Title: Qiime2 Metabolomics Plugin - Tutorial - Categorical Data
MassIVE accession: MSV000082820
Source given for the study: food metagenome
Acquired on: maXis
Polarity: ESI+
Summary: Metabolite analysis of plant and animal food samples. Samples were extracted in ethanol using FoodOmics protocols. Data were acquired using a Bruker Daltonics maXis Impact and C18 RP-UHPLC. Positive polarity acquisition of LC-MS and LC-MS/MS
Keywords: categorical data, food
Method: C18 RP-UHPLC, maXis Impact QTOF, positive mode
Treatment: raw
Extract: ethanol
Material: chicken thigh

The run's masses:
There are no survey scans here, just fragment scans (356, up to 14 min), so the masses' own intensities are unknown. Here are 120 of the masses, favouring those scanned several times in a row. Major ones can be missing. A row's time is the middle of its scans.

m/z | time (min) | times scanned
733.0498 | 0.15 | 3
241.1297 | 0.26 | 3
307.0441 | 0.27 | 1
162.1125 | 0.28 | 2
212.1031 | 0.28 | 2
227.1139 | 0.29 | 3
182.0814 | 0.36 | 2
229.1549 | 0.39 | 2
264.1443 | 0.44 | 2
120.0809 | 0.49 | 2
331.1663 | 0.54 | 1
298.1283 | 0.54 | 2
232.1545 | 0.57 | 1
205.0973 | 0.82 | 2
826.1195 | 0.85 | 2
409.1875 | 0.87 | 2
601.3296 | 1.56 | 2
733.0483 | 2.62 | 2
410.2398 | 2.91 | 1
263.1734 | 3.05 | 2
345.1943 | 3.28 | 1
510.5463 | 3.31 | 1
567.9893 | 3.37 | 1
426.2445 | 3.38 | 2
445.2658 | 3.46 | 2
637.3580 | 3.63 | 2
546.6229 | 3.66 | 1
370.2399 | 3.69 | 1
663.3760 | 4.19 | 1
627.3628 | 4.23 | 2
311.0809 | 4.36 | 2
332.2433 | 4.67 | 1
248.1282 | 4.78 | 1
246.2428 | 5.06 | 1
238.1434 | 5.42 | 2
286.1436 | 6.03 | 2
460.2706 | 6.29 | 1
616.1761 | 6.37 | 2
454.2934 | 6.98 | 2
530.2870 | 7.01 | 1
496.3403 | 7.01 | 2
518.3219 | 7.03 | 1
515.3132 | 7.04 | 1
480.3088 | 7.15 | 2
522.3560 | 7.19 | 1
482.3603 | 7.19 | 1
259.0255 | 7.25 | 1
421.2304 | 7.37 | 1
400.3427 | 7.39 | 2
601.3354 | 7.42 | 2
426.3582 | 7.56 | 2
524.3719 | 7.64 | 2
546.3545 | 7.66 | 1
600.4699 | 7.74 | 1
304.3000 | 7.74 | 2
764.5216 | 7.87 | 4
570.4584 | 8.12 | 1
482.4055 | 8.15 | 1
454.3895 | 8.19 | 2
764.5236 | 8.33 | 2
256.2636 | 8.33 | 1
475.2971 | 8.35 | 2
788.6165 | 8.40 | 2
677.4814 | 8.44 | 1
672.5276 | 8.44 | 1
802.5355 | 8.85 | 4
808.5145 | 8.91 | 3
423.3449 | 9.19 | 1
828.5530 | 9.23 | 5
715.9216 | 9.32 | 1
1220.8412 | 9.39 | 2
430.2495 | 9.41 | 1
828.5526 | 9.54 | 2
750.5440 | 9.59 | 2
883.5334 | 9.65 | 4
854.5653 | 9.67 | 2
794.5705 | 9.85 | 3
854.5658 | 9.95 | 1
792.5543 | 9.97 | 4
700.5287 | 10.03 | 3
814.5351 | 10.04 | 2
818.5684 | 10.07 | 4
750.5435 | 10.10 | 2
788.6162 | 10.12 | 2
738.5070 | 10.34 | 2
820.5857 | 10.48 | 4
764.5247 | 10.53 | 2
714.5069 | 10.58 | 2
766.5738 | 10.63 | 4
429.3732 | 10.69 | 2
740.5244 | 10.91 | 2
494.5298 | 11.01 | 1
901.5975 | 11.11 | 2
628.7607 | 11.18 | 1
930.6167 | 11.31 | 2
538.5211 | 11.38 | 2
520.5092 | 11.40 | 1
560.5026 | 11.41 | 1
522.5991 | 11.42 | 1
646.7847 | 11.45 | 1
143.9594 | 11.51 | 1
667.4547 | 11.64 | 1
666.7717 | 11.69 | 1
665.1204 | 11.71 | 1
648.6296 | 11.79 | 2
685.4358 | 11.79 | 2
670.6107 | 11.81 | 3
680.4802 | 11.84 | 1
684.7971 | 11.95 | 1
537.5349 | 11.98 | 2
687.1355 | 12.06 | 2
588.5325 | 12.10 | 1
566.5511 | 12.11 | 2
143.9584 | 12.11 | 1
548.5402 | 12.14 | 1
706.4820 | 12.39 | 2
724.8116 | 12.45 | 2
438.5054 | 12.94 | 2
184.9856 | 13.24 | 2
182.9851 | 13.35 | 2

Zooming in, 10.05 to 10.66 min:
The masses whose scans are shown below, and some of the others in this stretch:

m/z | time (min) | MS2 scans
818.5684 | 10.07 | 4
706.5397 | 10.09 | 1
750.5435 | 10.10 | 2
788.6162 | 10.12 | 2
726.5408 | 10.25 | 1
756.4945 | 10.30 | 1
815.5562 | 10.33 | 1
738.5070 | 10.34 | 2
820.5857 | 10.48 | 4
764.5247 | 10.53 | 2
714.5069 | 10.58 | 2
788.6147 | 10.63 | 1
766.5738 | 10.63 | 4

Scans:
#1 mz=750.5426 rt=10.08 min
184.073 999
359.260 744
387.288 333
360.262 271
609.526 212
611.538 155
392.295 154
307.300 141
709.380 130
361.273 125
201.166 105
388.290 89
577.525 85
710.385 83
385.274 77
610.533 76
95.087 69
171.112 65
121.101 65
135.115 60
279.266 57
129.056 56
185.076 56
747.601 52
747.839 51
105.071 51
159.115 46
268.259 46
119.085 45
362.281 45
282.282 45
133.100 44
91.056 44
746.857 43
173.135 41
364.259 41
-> Ion formula C43H77NO7P+; adduct and structure open. Likely class: Glycerophospholipids.
Assigned peaks: m/z 119.085 C9H11+; m/z 121.101 C9H13+; m/z 133.100 C10H13+; m/z 184.073 C5H15NO4P+; m/z 307.300 C21H39O+; m/z 359.260 C26H33N+•; m/z 361.273 C23H37O3+; m/z 362.281 C19H41NO3P+; m/z 385.274 C25H37O3+; m/z 387.288 C25H39O3+; m/z 392.295 C27H38NO+; m/z 609.526 C41H69O3+; m/z 610.533 C37H73NO3P+; m/z 611.538 C41H71O3+

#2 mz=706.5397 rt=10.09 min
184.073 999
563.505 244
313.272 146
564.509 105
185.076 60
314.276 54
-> Lipid: PC 30:0 (C38H76NO8P, [M+H]+). Only the total of carbons and double bonds is known.
Assigned peaks: m/z 184.073 C5H15NO4P+; m/z 563.505 C36H67O4+

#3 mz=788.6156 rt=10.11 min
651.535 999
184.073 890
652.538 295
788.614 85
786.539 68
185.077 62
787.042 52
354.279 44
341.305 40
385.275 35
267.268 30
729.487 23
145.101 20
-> [M+H]+ of PC 36:1, C44H86NO8P (rule-based lipid annotation).
Assigned peaks: m/z 184.073 C5H15NO4P+; m/z 341.305 C21H41O3+; m/z 354.279 C24H36NO+; m/z 651.535 C43H71O4+; m/z 788.614 precursor

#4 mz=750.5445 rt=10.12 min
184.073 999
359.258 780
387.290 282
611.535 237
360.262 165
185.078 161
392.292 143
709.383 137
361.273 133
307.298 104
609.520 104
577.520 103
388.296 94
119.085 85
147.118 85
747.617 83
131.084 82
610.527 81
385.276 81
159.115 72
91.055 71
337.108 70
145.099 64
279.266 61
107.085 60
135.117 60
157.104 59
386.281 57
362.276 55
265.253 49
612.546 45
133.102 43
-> Ion formula C43H77NO7P+; adduct and structure open. Likely class: Glycerophospholipids.
Assigned peaks: m/z 107.085 C8H11+; m/z 119.085 C9H11+; m/z 133.102 C10H13+; m/z 135.117 C10H15+; m/z 184.073 C5H15NO4P+; m/z 265.253 C18H33O+; m/z 359.258 C23H35O3+; m/z 361.273 C23H37O3+; m/z 386.281 C21H41NO3P+; m/z 387.290 C25H39O3+; m/z 392.292 C20H43NO4P+; m/z 577.520 C37H69O4+

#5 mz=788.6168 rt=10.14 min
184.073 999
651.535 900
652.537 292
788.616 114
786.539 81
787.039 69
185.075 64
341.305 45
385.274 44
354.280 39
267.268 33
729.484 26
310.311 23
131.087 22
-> PC 36:1, C44H86NO8P, [M+H]+; phosphatidylcholine by its class-specific fragments. Sum composition; the individual chains are not resolved.
Assigned peaks: m/z 184.073 C5H15NO4P+; m/z 341.305 C21H41O3+; m/z 385.274 C25H37O3+; m/z 651.535 C43H71O4+; m/z 788.616 precursor

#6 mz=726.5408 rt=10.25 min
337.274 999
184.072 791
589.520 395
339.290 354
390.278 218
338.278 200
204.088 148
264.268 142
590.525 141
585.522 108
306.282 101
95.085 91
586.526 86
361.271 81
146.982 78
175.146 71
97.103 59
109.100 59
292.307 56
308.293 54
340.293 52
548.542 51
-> Ion formula C41H77NO7P+; adduct and structure open. Likely class: Glycerophospholipids.
Assigned peaks: m/z 95.085 C7H11+; m/z 109.100 C8H13+; m/z 184.072 C5H15NO4P+; m/z 264.268 C18H34N+; m/z 337.274 C21H37O3+; m/z 339.290 C21H39O3+; m/z 390.278 C27H36NO+; m/z 548.542 C36H70NO2+; m/z 589.520 C38H69O4+

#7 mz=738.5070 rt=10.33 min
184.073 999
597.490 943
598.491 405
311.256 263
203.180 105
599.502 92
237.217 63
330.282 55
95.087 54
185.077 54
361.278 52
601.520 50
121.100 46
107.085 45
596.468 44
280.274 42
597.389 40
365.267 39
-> Ion formula C41H73NO8P+; adduct and structure open.

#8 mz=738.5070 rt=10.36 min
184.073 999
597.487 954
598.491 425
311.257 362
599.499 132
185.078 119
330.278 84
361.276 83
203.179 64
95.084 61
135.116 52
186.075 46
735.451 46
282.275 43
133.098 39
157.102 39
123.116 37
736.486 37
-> Ion formula C41H73NO8P+; adduct and structure open. Likely class: Glycerophospholipids.
Assigned peaks: m/z 135.116 C10H15+; m/z 184.073 C5H15NO4P+; m/z 203.179 C15H23+; m/z 311.257 C19H35O3+; m/z 597.487 C39H65O4+

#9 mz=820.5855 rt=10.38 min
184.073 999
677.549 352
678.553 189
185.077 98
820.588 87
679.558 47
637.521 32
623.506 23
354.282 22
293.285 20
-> Ion formula C47H83NO8P+; adduct and structure open. Likely class: Glycerophospholipids.
Assigned peaks: m/z 184.073 C5H15NO4P+; m/z 820.588 precursor

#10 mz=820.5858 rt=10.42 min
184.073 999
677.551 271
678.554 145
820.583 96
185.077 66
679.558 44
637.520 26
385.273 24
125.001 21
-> Ion formula C47H83NO8P+; adduct and structure open. Likely class: Glycerophospholipids.
Assigned peaks: m/z 184.073 C5H15NO4P+; m/z 677.551 C45H73O4+; m/z 820.583 precursor

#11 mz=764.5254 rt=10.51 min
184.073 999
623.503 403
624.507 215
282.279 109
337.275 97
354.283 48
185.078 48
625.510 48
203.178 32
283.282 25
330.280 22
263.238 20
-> Ion formula C43H75NO8P+; adduct and structure open. Likely class: Glycerophospholipids.
Assigned peaks: m/z 184.073 C5H15NO4P+; m/z 282.279 C18H36NO+; m/z 623.503 C41H67O4+

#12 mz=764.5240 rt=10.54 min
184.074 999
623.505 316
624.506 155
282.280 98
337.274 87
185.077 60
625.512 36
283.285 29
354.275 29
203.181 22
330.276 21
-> Ion formula C43H75NO8P+; adduct and structure open. Likely class: Glycerophospholipids.
Assigned peaks: m/z 184.074 C5H15NO4P+; m/z 282.280 C18H36NO+; m/z 337.274 C21H37O3+; m/z 623.505 C41H67O4+

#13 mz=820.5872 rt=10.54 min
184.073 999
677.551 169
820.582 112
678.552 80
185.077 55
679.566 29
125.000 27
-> Ion formula C47H83NO8P+; adduct and structure open. Likely class: Glycerophospholipids.
Assigned peaks: m/z 184.073 C5H15NO4P+; m/z 677.551 C45H73O4+; m/z 820.582 precursor

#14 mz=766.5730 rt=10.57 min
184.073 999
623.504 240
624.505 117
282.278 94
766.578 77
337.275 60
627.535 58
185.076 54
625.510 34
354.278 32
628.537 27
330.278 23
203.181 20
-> [M+H]+ of PC O-36:5, C44H80NO7P (rule-based lipid annotation).
Assigned peaks: m/z 184.073 C5H15NO4P+; m/z 282.278 C18H36NO+; m/z 623.504 C41H67O4+; m/z 627.535 C41H71O4+; m/z 766.578 precursor

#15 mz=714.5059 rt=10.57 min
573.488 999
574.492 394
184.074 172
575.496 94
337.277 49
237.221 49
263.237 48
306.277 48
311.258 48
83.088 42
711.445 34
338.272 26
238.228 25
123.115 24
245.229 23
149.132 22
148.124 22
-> Ion formula C39H73NO8P+; adduct and structure open. Likely class: Glycerophospholipids.
Assigned peaks: m/z 184.074 C5H15NO4P+; m/z 237.221 C16H29O+; m/z 263.237 C18H31O+; m/z 311.258 C19H35O3+; m/z 573.488 C37H65O4+

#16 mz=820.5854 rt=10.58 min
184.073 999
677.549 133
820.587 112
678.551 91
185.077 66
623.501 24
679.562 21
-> Ion formula C47H83NO8P+; adduct and structure open. Likely class: Glycerophospholipids.
Assigned peaks: m/z 184.073 C5H15NO4P+; m/z 820.587 precursor

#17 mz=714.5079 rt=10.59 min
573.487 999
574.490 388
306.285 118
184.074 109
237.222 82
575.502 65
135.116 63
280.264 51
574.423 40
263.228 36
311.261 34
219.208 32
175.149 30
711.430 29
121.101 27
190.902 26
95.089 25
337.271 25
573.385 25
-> Ion formula C39H73NO8P+; adduct and structure open. Likely class: Glycerophospholipids.
Assigned peaks: m/z 135.116 C10H15+; m/z 184.074 C5H15NO4P+; m/z 237.222 C16H29O+; m/z 280.264 C18H34NO+; m/z 573.487 C37H65O4+; m/z 574.423 C31H61NO6P+; m/z 575.502 C37H67O4+

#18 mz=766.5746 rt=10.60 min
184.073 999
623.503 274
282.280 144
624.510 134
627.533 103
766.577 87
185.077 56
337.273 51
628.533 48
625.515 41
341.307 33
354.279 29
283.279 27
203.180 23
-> Lipid: PC O-36:5 (C44H80NO7P, [M+H]+).
Assigned peaks: m/z 184.073 C5H15NO4P+; m/z 282.280 C18H36NO+; m/z 337.273 C21H37O3+; m/z 624.510 C37H71NO4P+; m/z 627.533 C41H71O4+; m/z 766.577 precursor

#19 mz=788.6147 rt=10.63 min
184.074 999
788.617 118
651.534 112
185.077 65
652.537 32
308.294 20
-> Level 3: PC 36:1 | C44H86NO8P | [M+H]+. Only the total of carbons and double bonds is known.
Assigned peaks: m/z 184.074 C5H15NO4P+; m/z 788.617 precursor

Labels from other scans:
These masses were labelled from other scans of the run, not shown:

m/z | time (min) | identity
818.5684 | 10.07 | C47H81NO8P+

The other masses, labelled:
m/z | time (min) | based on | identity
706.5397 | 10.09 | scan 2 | PC 30:0, C38H76NO8P [M+H]+
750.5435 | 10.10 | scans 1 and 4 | C43H77NO7P+
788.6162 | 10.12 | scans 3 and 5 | PC 36:1, C44H86NO8P [M+H]+
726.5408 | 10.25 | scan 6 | C41H77NO7P+
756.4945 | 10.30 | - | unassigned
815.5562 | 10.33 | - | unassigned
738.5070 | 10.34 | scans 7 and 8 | probably C41H73NO8P+
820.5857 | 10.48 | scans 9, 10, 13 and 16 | C47H83NO8P+
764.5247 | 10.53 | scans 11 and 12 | C43H75NO8P+
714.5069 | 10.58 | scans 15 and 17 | C39H73NO8P+
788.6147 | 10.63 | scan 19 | PC 36:1, C44H86NO8P [M+H]+
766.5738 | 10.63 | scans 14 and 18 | PC O-36:5, C44H80NO7P [M+H]+